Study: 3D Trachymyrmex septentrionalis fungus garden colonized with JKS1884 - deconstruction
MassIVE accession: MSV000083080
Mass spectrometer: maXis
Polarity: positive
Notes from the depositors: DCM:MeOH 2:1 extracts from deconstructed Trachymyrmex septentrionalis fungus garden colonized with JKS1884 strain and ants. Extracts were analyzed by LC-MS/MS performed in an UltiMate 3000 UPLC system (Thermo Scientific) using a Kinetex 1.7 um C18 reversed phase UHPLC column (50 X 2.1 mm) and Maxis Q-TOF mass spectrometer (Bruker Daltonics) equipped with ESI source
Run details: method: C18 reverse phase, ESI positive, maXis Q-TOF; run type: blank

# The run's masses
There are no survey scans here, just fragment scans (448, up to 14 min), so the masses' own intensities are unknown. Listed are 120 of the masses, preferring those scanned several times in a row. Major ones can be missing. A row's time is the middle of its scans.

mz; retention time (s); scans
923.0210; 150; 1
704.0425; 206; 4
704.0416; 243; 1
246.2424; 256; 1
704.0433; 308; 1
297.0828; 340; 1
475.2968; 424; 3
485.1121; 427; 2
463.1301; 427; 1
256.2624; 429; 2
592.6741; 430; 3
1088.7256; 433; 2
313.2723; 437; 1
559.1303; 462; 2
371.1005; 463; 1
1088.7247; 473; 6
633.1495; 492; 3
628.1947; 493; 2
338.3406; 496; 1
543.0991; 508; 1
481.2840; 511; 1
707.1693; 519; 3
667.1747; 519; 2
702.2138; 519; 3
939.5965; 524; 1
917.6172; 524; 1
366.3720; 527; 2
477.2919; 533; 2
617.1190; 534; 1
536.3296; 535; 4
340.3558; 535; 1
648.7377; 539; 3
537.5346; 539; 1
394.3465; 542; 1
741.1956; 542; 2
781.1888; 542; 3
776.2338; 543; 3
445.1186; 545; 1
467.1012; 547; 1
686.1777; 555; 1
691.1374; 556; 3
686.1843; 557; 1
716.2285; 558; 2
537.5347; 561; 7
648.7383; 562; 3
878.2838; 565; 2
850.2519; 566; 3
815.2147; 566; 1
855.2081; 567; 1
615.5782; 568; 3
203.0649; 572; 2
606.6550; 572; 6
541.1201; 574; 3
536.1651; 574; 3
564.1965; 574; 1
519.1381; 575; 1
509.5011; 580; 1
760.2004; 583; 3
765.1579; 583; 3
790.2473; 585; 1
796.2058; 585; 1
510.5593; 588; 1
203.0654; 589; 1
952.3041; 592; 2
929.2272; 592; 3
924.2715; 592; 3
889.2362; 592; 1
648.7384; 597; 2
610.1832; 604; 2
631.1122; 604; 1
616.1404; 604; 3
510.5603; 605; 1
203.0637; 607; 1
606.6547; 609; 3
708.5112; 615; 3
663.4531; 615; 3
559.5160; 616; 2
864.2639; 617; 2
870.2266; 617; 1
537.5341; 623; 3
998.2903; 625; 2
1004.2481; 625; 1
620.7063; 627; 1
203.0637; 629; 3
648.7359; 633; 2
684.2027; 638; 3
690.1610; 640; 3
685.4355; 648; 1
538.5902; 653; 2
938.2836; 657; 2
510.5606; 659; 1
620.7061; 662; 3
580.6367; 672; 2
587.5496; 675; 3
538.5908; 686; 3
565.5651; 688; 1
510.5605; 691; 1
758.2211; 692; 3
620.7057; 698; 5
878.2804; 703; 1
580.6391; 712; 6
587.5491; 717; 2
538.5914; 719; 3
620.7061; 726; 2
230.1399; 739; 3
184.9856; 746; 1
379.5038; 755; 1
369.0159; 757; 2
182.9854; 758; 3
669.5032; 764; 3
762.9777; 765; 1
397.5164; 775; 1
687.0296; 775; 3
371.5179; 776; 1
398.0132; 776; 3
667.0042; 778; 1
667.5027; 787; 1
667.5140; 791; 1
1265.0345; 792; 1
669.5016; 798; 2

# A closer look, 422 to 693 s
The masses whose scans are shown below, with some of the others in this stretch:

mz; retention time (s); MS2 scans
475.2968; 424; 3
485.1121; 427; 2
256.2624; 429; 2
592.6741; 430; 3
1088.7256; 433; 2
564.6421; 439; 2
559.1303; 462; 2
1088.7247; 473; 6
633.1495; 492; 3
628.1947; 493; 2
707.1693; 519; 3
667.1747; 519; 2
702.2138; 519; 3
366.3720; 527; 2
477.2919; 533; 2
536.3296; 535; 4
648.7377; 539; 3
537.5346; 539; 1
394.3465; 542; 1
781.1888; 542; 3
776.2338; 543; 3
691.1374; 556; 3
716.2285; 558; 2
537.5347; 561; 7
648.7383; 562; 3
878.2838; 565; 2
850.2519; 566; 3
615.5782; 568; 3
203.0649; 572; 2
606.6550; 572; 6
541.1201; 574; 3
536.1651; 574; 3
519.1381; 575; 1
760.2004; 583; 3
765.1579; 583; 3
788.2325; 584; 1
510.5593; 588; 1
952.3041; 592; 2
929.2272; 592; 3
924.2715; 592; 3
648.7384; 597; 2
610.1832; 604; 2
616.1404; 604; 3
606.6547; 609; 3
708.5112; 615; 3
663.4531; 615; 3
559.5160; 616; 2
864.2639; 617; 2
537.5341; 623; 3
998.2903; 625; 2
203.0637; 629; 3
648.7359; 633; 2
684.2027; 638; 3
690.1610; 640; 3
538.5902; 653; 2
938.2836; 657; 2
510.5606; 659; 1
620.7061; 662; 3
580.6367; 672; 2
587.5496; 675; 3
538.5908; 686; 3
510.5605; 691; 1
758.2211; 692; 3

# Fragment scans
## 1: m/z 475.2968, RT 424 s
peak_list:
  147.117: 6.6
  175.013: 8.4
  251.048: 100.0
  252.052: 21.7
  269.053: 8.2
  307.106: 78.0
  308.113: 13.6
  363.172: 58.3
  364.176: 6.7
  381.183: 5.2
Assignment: Tentatively bis(2,4-ditert-butylphenyl) hydrogen phosphate, CC(C)(C)c1ccc(OP(=O)(O)Oc2ccc(C(C)(C)C)cc2C(C)(C)C)c(C(C)(C)C)c1 (C28H43O4P, [M+H]+). Class: Organic phosphoric acids and derivatives. This scan alone may not settle the call.
Peak assignments: 147.117 C11H15+; 251.048 C12H12O4P+; 363.172 C20H28O4P+
Possible structures for C28H43O4P [M+H]+ (probability): bis(2,4-ditert-butylphenyl) hydrogen phosphate, CC(C)(C)c1ccc(OP(=O)(O)Oc2ccc(C(C)(C)C)cc2C(C)(C)C)c(C(C)(C)C)c1: 0.60; something else: 0.40

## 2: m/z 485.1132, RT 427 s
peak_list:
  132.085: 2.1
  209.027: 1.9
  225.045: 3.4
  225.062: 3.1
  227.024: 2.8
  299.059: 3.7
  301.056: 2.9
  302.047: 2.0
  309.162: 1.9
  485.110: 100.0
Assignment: Tentative composition C23H21F3N2NaO3S+. This ion alone may not settle the call.
Peak assignments: 132.085 C6H14NS+; 209.027 C10H9O3S+; 225.062 C9H9F3N2Na+; 302.047 C13H11F3NO2S+; 485.110 C23H21F3N2NaO3S+ precursor

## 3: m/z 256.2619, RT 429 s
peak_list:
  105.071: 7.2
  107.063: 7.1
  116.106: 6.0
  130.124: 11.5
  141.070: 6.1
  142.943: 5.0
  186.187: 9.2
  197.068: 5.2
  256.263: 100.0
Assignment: Tentative composition C16H34NO+. This scan alone may not settle the call.

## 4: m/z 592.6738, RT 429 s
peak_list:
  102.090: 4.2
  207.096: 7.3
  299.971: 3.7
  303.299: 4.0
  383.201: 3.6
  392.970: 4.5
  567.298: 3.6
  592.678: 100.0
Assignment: Tentative composition C41H86N+. This scan alone may not settle the call.

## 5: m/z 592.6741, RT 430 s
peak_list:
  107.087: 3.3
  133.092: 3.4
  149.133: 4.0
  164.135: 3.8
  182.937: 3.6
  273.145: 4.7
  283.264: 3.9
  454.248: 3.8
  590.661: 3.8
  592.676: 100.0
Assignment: Tentative composition C41H86N+. This scan alone may not settle the call.

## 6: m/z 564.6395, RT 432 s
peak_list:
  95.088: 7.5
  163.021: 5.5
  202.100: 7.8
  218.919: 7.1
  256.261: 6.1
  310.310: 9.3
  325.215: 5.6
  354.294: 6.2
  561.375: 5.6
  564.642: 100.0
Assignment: Tentative composition C39H82N+. This scan alone may not settle the call.

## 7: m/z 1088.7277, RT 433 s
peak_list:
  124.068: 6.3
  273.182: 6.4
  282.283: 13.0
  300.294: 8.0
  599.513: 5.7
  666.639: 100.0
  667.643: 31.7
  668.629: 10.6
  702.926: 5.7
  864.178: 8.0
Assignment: Tentative composition C54H107NO18P+. Class: Sphingolipids.
Peak assignments: 666.639 C42H84NO4+
Possible structures for C54H106NO18P [M+H]+ (probability): MIPC t18:0/24:0, CCCCCCCCCCCCCCCCCCCCCCC(O)C(=O)NC(COP(=O)(O)OC1C(O)C(O)C(O)C(O)C1OC1OC(CO)C(O)C(O)C1O)C(O)C(O)CCCCCCCCCCCCCC: 0.18; something else: 0.82

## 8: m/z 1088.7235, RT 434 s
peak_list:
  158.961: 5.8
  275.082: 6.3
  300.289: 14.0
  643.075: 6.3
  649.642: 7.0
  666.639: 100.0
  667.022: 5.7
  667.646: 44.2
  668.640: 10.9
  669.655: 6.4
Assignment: Tentative composition C54H107NO18P+. Class: Sphingolipids.
Peak assignments: 300.289 C18H38NO2+; 666.639 C42H84NO4+; 669.655 C46H85O2+
Possible structures for C54H106NO18P [M+H]+ (probability): MIPC t18:0/24:0, CCCCCCCCCCCCCCCCCCCCCCC(O)C(=O)NC(COP(=O)(O)OC1C(O)C(O)C(O)C(O)C1OC1OC(CO)C(O)C(O)C1O)C(O)C(O)CCCCCCCCCCCCCC: 0.18; something else: 0.82

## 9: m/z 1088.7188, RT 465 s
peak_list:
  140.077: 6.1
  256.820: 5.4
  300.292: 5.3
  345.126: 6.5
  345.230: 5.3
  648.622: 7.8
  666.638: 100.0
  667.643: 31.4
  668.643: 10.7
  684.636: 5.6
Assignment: Tentative composition C54H107NO18P+. Class: Sphingolipids.
Peak assignments: 300.292 C18H38NO2+; 345.126 C19H22O4P+; 666.638 C42H84NO4+
Possible structures for C54H106NO18P [M+H]+ (probability): MIPC t18:0/24:0, CCCCCCCCCCCCCCCCCCCCCCC(O)C(=O)NC(COP(=O)(O)OC1C(O)C(O)C(O)C(O)C1OC1OC(CO)C(O)C(O)C1O)C(O)C(O)CCCCCCCCCCCCCC: 0.18; something else: 0.82

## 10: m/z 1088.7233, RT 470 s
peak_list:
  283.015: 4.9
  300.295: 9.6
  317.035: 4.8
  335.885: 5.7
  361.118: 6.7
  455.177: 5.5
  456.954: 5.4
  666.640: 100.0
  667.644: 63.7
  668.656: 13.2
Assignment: Tentative composition C54H107NO18P+. Class: Sphingolipids.
Peak assignments: 666.640 C42H84NO4+; 668.656 C42H86NO4+
Possible structures for C54H106NO18P [M+H]+ (probability): MIPC t18:0/24:0, CCCCCCCCCCCCCCCCCCCCCCC(O)C(=O)NC(COP(=O)(O)OC1C(O)C(O)C(O)C(O)C1OC1OC(CO)C(O)C(O)C1O)C(O)C(O)CCCCCCCCCCCCCC: 0.18; something else: 0.82

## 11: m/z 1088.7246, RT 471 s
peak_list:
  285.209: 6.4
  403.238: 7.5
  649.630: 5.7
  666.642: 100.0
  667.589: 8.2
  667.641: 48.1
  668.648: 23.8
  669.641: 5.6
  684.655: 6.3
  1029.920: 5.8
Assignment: Tentative composition C54H107NO18P+. Class: Sphingolipids.
Peak assignments: 403.238 C24H36O3P+; 666.642 C42H84NO4+; 667.589 C41H79O6+; 669.641 C42H85O5+
Possible structures for C54H106NO18P [M+H]+ (probability): MIPC t18:0/24:0, CCCCCCCCCCCCCCCCCCCCCCC(O)C(=O)NC(COP(=O)(O)OC1C(O)C(O)C(O)C(O)C1OC1OC(CO)C(O)C(O)C1O)C(O)C(O)CCCCCCCCCCCCCC: 0.18; something else: 0.82

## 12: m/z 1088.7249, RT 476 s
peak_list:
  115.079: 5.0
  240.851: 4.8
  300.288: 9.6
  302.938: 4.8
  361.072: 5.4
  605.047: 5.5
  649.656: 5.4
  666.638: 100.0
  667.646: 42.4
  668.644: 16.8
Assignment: Tentative composition C54H107NO18P+. Class: Sphingolipids. This scan alone may not settle the call.
Peak assignments: 302.938 C5H4O13P+; 361.072 C21H13O6+; 666.638 C42H84NO4+
Possible structures for C54H106NO18P [M+H]+ (probability): MIPC t18:0/24:0, CCCCCCCCCCCCCCCCCCCCCCC(O)C(=O)NC(COP(=O)(O)OC1C(O)C(O)C(O)C(O)C1OC1OC(CO)C(O)C(O)C1O)C(O)C(O)CCCCCCCCCCCCCC: 0.12; something else: 0.88

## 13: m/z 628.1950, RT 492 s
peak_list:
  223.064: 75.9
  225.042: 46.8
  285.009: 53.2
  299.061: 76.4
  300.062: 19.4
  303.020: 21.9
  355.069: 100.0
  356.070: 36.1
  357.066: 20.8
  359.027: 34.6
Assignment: Likely siloxane background ion.

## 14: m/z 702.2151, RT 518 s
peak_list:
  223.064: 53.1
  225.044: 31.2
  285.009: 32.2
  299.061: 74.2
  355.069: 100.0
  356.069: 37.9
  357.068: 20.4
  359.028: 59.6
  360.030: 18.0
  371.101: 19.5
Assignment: Likely siloxane background ion.

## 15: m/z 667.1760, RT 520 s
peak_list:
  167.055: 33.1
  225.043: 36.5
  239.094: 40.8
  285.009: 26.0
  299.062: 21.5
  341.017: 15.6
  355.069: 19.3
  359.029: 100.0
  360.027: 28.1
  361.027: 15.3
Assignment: Likely siloxane background ion.

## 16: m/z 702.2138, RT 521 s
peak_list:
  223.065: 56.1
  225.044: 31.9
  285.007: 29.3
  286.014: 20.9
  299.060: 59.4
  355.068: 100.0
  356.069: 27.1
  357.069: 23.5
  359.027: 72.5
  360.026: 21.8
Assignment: Likely siloxane background ion.

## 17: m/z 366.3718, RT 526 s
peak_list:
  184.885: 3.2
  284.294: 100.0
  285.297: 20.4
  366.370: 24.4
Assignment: Tentatively N-cyclohexyloctadecanamide, CCCCCCCCCCCCCCCCCC(=O)NC1CCCCC1 or a related isomer (C24H47NO, [M+H]+).
Peak assignments: 284.294 C18H38NO+ (loss of C6H10); 366.370 C24H48NO+ precursor

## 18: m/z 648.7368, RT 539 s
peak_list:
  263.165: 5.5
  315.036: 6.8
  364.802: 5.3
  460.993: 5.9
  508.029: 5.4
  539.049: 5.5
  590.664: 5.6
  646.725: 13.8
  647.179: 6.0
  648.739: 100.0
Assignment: Tentative composition C45H94N+.

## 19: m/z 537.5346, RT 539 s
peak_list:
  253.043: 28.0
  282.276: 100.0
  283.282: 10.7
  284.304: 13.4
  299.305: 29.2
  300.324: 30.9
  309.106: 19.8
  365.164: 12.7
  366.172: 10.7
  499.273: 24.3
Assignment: Ion C34H69N2O2+, likely [M+H]+ of C34H68N2O2; structure open. Much of the strong signal is not assigned to this ion.

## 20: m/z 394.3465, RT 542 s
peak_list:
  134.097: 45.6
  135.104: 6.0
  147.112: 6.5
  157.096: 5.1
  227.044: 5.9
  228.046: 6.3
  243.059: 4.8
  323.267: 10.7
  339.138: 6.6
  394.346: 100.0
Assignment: Tentatively DODPA, CC(C)(C)CC(C)(C)c1ccc(Nc2ccc(C(C)(C)CC(C)(C)C)cc2)cc1 (C28H43N, [M+H]+). Class: Benzene and substituted derivatives.
Peak assignments: 134.097 C9H12N+; 135.104 C9H13N+•; 394.346 C28H44N+ precursor
Possible structures for C28H43N [M+H]+ (probability): DODPA, CC(C)(C)CC(C)(C)c1ccc(Nc2ccc(C(C)(C)CC(C)(C)C)cc2)cc1: 0.68; something else: 0.32

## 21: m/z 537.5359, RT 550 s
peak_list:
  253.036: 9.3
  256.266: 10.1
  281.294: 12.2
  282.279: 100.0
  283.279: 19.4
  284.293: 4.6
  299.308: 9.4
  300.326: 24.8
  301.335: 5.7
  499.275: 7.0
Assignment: Tentative composition C34H69N2O2+.
Peak assignments: 282.279 C18H36NO+; 299.308 C18H39N2O+; 300.326 C19H42NO+
Possible structures for C34H68N2O2 [M+H]+ (probability): N-[2-(hexadecanoylamino)ethyl]hexadecanamide, CCCCCCCCCCCCCCCC(=O)NCCNC(=O)CCCCCCCCCCCCCCC: 0.38; something else: 0.62

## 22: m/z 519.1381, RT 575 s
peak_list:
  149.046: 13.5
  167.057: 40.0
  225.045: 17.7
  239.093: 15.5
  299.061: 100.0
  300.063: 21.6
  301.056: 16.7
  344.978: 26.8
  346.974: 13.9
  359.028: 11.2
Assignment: Likely siloxane background ion.

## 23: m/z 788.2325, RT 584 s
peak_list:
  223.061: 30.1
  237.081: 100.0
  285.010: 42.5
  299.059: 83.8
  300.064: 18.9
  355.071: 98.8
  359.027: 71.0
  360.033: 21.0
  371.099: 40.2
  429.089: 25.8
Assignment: Likely siloxane background ion.

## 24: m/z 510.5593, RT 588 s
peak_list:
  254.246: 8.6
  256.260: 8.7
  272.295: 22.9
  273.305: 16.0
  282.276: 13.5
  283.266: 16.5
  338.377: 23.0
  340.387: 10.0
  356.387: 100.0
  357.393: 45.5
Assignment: Tentative composition C34H72NO+. This scan alone may not settle the call.
Peak assignments: 272.295 C17H38NO+; 338.377 C23H48N+; 356.387 C23H50NO+

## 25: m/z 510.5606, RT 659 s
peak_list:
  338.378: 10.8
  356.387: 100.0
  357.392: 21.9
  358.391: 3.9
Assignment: Tentative composition C34H72NO+.
Peak assignments: 338.378 C23H48N+; 356.387 C23H50NO+

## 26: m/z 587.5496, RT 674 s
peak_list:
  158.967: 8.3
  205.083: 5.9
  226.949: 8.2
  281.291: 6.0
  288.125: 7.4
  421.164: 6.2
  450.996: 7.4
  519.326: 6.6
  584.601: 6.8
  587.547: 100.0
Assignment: Tentative composition C36H72N2NaO2+. This ion alone may not settle the call.

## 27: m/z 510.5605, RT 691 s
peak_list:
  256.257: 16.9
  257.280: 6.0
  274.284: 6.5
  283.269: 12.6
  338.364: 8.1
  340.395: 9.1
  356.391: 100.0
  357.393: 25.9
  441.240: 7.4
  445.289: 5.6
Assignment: The ion is C34H72NO+. This scan alone may not settle the call.
Peak assignments: 340.395 C23H50N+; 356.391 C23H50NO+

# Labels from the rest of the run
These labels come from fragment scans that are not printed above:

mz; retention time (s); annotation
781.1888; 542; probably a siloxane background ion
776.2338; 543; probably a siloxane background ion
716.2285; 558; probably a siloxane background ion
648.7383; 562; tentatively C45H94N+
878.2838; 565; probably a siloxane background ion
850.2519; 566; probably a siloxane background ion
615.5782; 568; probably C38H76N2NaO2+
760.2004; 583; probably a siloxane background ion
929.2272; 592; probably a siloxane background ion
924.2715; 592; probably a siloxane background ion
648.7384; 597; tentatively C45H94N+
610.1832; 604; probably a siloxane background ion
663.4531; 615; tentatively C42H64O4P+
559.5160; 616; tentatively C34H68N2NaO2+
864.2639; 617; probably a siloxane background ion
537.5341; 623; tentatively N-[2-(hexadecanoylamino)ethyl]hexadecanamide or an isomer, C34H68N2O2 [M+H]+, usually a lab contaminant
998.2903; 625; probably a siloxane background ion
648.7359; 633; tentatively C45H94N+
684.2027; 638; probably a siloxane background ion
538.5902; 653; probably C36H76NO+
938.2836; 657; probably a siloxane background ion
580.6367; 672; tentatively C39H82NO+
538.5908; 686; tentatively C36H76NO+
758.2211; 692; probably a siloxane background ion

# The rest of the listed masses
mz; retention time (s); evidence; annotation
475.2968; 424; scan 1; tentatively bis(2,4-ditert-butylphenyl) hydrogen phosphate, C28H43O4P [M+H]+, usually a lab contaminant
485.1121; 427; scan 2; tentatively C23H21F3N2NaO3S+
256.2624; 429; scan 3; tentatively C16H34NO+
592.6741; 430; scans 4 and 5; tentatively C41H86N+
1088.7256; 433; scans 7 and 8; tentatively C54H107NO18P+
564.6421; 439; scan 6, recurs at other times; tentatively C39H82N+ (perhaps background, or a peak's tail)
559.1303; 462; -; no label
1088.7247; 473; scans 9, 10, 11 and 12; tentatively C54H107NO18P+
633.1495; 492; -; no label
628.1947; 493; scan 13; probably a siloxane background ion
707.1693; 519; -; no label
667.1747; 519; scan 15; probably a siloxane background ion
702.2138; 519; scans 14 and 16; probably a siloxane background ion
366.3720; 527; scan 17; tentatively N-cyclohexyloctadecanamide or an isomer, C24H47NO [M+H]+, usually a lab contaminant
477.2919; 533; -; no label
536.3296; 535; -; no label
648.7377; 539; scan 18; tentatively C45H94N+
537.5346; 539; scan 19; probably C34H68N2O2 [M+H]+ (the spectrum may be mixed)
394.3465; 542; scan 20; tentatively DODPA, C28H43N [M+H]+, usually a lab contaminant
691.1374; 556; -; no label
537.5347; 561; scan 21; tentatively C34H69N2O2+
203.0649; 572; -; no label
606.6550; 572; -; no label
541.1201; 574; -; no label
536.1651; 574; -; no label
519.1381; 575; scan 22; probably a siloxane background ion
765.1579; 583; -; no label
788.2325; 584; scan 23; probably a siloxane background ion
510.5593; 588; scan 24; tentatively C34H72NO+
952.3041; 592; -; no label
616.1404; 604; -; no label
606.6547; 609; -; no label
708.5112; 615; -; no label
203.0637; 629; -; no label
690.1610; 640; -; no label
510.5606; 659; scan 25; tentatively C34H72NO+
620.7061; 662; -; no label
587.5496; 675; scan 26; tentatively C36H72N2NaO2+
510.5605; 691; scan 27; probably C34H72NO+